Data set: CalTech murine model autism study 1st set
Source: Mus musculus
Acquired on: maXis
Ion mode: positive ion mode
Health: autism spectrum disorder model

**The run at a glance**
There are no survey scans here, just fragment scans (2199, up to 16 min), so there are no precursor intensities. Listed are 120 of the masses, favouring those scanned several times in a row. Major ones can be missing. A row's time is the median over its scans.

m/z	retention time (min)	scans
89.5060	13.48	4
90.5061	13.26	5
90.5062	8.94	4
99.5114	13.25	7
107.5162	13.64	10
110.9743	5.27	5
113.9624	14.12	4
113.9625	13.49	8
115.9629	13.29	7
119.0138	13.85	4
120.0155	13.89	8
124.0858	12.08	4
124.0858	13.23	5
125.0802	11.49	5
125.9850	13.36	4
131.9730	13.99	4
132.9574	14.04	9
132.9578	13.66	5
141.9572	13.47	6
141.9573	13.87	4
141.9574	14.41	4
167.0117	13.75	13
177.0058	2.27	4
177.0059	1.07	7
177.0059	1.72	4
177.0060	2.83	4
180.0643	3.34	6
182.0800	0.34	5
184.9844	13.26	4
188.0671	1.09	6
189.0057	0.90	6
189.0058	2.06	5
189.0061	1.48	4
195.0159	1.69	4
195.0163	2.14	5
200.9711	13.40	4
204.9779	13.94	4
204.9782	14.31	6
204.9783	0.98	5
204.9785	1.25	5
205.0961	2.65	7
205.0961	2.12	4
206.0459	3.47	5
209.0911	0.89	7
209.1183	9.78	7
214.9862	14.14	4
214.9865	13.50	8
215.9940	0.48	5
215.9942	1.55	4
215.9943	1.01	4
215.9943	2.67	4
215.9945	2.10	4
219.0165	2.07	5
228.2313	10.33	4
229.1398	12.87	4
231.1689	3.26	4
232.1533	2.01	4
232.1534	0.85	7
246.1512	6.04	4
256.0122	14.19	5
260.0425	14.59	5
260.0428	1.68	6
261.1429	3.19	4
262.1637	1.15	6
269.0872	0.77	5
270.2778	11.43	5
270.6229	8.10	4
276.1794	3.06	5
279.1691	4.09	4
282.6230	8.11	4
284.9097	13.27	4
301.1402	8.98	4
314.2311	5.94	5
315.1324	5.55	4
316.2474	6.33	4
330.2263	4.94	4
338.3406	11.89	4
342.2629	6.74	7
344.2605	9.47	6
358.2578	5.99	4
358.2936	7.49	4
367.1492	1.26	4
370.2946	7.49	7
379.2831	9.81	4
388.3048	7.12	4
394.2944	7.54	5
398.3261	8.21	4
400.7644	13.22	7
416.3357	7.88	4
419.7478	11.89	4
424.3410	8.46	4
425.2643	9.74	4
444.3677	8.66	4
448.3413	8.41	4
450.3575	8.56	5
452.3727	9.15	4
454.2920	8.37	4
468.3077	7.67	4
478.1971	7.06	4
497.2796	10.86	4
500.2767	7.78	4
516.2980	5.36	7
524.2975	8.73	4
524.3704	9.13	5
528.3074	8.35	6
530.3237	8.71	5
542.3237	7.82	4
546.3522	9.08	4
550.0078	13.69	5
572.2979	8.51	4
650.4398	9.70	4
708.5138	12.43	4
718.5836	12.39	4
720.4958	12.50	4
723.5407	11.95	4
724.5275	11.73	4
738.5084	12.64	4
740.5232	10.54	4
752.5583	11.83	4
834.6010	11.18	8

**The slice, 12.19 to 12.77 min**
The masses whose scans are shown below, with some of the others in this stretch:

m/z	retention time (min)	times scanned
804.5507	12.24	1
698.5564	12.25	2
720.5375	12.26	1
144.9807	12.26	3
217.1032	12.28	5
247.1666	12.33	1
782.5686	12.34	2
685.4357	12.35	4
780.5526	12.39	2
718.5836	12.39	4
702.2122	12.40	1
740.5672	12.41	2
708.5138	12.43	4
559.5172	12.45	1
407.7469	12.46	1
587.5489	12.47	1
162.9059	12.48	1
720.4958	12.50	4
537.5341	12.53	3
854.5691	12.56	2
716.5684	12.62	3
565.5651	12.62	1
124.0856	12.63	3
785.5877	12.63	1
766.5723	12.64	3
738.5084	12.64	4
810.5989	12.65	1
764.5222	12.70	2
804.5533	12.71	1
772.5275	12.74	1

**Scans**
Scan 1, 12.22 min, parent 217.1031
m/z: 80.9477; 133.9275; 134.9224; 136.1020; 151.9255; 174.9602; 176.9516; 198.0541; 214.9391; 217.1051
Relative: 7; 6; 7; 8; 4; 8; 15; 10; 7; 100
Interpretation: Reads as inorganic or metal-containing ion. A better scan would help confirm this. Confidence 0.76.

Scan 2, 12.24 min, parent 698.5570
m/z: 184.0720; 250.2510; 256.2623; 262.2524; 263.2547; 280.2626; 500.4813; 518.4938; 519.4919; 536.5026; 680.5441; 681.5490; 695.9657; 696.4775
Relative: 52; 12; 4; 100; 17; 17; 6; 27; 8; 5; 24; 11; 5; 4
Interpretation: Precursor loses H2O to 680.5441, C6H12O6 to 518.4938.

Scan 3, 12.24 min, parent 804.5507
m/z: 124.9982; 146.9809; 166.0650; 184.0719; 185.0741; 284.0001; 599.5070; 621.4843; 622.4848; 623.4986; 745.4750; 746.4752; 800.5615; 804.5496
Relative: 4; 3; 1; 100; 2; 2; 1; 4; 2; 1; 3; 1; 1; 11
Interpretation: Lipid PC 38:7 (C46H78NO8P, [M+H]+); chains and positions are not fixed. Confidence 0.94.
Fragment ions: 124.9982: C2H6O4P+ | 184.0719: C5H15NO4P+ | 804.5496: C46H79NO8P+ precursor

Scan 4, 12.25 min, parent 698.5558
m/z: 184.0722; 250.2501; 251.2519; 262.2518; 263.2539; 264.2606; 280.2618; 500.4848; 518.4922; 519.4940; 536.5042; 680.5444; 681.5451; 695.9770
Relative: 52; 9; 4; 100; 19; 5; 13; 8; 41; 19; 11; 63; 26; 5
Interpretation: Precursor loses H2O to 680.5444, C6H10O5 to 536.5042, C6H12O6 to 518.4922.

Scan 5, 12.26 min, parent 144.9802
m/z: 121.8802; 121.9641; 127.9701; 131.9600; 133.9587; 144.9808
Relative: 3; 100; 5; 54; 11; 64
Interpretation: Reads as inorganic or metal-containing ion. Confidence 0.80.

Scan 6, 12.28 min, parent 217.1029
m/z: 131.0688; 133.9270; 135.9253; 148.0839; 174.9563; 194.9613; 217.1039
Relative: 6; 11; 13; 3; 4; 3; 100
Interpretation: Reads as inorganic or metal-containing ion. A better scan would help confirm this. Confidence 0.70.

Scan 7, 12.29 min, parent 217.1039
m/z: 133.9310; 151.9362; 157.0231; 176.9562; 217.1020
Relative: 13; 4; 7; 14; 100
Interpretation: Reads as inorganic or metal-containing ion. A better scan would help confirm this. Confidence 0.77.

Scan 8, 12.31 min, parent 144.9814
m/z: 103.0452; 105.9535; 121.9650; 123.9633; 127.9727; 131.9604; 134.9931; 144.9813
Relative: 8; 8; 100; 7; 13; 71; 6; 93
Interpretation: Reads as inorganic or metal-containing ion. Confidence 0.80.

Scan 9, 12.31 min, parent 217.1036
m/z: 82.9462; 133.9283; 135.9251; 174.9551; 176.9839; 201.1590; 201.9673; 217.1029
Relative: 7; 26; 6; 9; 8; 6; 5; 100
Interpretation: Reads as inorganic or metal-containing ion. A better scan would help confirm this. Confidence 0.78.

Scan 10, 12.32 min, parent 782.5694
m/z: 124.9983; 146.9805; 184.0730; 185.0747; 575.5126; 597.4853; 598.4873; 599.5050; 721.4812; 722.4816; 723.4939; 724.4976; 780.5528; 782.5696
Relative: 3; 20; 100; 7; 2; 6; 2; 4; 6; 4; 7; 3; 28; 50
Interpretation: Tentative composition C44H81NO8P+. Confidence 0.70.
Fragment ions: 184.0730: C5H15NO4P+ | 597.4853: C39H65O4+ | 723.4939: C41H72O8P+ loss of C3H9N | 782.5696: C44H81NO8P+ precursor

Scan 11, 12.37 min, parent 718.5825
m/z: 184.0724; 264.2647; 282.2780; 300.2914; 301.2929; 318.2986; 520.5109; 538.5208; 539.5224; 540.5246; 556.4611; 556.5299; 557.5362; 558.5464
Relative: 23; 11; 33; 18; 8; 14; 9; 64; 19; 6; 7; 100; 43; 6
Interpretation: The ion is C40H80NO9+. A better scan would help confirm this.

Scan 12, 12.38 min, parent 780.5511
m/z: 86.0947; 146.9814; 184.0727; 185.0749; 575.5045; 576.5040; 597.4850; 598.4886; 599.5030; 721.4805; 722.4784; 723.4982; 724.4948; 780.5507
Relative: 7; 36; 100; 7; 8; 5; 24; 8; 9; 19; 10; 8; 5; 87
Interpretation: Tentative composition C42H80NNaO8P+. Confidence 0.62.
Fragment ions: 146.9814: C2H5NaO4P+ | 597.4850: C39H65O4+ | 722.4784: C39H72NaO8P+• | 780.5507: C42H80NNaO8P+ precursor

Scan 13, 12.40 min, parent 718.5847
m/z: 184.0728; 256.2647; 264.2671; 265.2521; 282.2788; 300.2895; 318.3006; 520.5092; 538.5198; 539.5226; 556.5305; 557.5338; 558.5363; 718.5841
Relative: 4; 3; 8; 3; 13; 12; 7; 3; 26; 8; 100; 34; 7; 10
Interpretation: The ion is C40H80NO9+.

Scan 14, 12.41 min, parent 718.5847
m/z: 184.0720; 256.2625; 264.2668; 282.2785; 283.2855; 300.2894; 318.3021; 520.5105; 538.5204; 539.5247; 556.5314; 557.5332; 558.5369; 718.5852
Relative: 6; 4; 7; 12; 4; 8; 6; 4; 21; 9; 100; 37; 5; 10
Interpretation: Precursor loses C6H10O5 to 556.5314, C6H12O6 to 538.5204.

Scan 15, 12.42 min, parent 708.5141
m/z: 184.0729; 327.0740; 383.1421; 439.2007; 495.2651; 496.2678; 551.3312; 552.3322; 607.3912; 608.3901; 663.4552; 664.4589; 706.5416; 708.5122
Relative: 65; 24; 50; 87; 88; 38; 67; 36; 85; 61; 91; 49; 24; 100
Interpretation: Tentative composition C37H75NO9P+. A better scan would help confirm this.

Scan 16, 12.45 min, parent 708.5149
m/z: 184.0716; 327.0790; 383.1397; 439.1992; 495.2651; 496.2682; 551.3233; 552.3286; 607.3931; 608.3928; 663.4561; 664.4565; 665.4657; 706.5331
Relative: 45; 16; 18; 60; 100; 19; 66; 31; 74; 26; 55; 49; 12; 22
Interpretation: Tentative composition C37H75NO9P+. A better scan would help confirm this.

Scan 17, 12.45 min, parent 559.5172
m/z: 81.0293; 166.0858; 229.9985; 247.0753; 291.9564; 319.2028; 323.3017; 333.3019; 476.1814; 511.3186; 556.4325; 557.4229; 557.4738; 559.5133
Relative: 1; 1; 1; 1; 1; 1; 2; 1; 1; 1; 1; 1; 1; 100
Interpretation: Tentative composition C34H68N2NaO2+. This ion alone may not settle the call.

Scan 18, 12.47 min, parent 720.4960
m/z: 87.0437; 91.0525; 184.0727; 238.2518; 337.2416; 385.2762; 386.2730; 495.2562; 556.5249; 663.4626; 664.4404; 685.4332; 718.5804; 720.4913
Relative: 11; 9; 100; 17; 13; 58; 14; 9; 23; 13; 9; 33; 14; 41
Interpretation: Tentative composition C41H71NO7P+. A better scan would help confirm this.

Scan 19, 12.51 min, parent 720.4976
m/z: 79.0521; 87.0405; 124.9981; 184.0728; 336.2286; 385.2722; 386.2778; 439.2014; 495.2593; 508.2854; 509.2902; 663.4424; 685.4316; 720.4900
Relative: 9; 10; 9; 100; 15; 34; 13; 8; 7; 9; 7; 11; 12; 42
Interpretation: Tentative composition C41H71NO7P+. A better scan would help confirm this. Confidence 0.72.
Fragment ions: 184.0728: C5H15NO4P+ | 336.2286: C16H35NO4P+ | 385.2722: C25H37O3+ | 720.4900: C41H71NO7P+ precursor

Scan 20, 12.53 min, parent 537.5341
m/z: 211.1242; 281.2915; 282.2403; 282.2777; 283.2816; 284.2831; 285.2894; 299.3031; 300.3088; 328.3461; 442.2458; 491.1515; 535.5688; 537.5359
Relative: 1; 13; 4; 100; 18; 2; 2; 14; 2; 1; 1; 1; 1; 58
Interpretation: Formula candidates: C34H69N2O2+, score 0.45.

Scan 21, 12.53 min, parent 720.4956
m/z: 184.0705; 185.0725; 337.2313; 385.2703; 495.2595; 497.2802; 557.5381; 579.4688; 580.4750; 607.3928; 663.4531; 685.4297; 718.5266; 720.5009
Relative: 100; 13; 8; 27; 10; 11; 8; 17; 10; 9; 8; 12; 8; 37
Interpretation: Tentative composition C41H71NO7P+. A better scan would help confirm this.

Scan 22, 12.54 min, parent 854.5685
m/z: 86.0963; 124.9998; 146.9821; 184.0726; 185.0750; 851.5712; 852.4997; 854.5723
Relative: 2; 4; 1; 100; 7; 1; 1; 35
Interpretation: Level 3: PC 42:10 | C50H80NO8P | [M+H]+.
Fragment ions: 184.0726: C5H15NO4P+ | 854.5723: C50H81NO8P+ precursor

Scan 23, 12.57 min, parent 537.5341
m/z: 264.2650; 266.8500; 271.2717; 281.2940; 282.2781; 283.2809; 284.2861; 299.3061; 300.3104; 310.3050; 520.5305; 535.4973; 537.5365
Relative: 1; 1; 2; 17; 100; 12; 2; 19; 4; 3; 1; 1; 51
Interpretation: Formula candidates: C34H69N2O2+, score 0.66. The first would be C34H68N2O2 as [M+H]+. Assuming C34H69N2O2+: assigned ions: 282.2781 C18H36NO+, 281.2940 C18H37N2+.

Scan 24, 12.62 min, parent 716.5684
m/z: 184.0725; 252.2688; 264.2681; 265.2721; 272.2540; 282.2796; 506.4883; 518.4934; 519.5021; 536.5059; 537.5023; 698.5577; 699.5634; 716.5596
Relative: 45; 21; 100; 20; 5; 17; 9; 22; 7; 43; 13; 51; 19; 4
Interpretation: Precursor loses H2O to 698.5577, C6H12O6 to 536.5059.

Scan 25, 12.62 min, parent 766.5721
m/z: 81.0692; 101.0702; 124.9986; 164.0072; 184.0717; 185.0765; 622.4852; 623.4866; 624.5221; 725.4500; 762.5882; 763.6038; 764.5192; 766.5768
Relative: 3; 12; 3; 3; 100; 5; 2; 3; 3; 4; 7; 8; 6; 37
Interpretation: ether phosphatidylcholine; PC O-36:5; C44H80NO7P; [M+H]+.
Fragment ions: 184.0717: C5H15NO4P+ | 766.5768: C44H81NO7P+ precursor

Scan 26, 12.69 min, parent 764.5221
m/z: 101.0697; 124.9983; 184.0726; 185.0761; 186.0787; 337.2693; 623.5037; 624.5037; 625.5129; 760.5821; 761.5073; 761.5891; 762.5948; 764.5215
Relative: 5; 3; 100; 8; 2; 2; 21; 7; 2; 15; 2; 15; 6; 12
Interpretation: Tentative composition C43H75NO8P+. A better scan would help confirm this. Confidence 0.81.
Fragment ions: 184.0726: C5H15NO4P+ | 764.5215: C43H75NO8P+ precursor

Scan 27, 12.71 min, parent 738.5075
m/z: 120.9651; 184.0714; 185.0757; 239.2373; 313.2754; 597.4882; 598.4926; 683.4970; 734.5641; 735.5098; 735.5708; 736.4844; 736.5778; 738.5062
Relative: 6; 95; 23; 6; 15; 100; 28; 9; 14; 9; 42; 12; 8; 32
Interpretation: Tentative composition C41H73NO8P+. A better scan would help confirm this.

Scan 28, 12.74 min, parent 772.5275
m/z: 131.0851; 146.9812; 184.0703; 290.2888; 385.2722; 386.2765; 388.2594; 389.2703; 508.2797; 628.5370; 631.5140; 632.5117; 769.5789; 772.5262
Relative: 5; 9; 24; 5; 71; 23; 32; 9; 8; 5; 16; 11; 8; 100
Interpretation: Tentative composition C45H75NO7P+. Confidence 0.80.
Fragment ions: 131.0851: C10H11+ | 385.2722: C25H37O3+ | 388.2594: C20H39NO4P+ | 389.2703: C27H35NO+• | 508.2797: C27H43NO6P+ | 632.5117: C39H71NO3P+ | 772.5262: C45H75NO7P+ precursor

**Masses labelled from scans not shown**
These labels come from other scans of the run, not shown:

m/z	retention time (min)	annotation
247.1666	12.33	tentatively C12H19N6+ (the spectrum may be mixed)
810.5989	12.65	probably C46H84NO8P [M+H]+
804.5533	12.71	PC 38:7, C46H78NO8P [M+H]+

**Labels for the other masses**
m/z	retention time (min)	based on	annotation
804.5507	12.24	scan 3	PC 38:7, C46H78NO8P [M+H]+
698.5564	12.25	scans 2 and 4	no label
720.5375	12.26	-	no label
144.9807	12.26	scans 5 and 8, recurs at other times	probably an inorganic or metal-containing ion (perhaps background, or a peak's tail)
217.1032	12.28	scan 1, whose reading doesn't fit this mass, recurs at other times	no label (perhaps background, or a peak's tail)
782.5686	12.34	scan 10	tentatively C44H81NO8P+
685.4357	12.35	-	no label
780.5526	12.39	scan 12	tentatively C42H80NNaO8P+
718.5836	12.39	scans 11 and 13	probably C40H80NO9+
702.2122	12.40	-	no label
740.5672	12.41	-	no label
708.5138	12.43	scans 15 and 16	tentatively C37H75NO9P+
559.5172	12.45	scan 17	tentatively C34H68N2NaO2+
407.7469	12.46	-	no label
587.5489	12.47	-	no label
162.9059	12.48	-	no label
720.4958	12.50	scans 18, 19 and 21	tentatively C41H71NO7P+
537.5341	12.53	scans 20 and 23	no label
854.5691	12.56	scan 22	PC 42:10, C50H80NO8P [M+H]+
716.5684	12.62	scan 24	no label
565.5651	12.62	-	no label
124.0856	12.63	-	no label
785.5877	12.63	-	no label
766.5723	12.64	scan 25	PC O-36:5, C44H80NO7P [M+H]+
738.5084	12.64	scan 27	tentatively C41H73NO8P+
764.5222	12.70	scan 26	tentatively C43H75NO8P+
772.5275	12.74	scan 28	tentatively C45H75NO7P+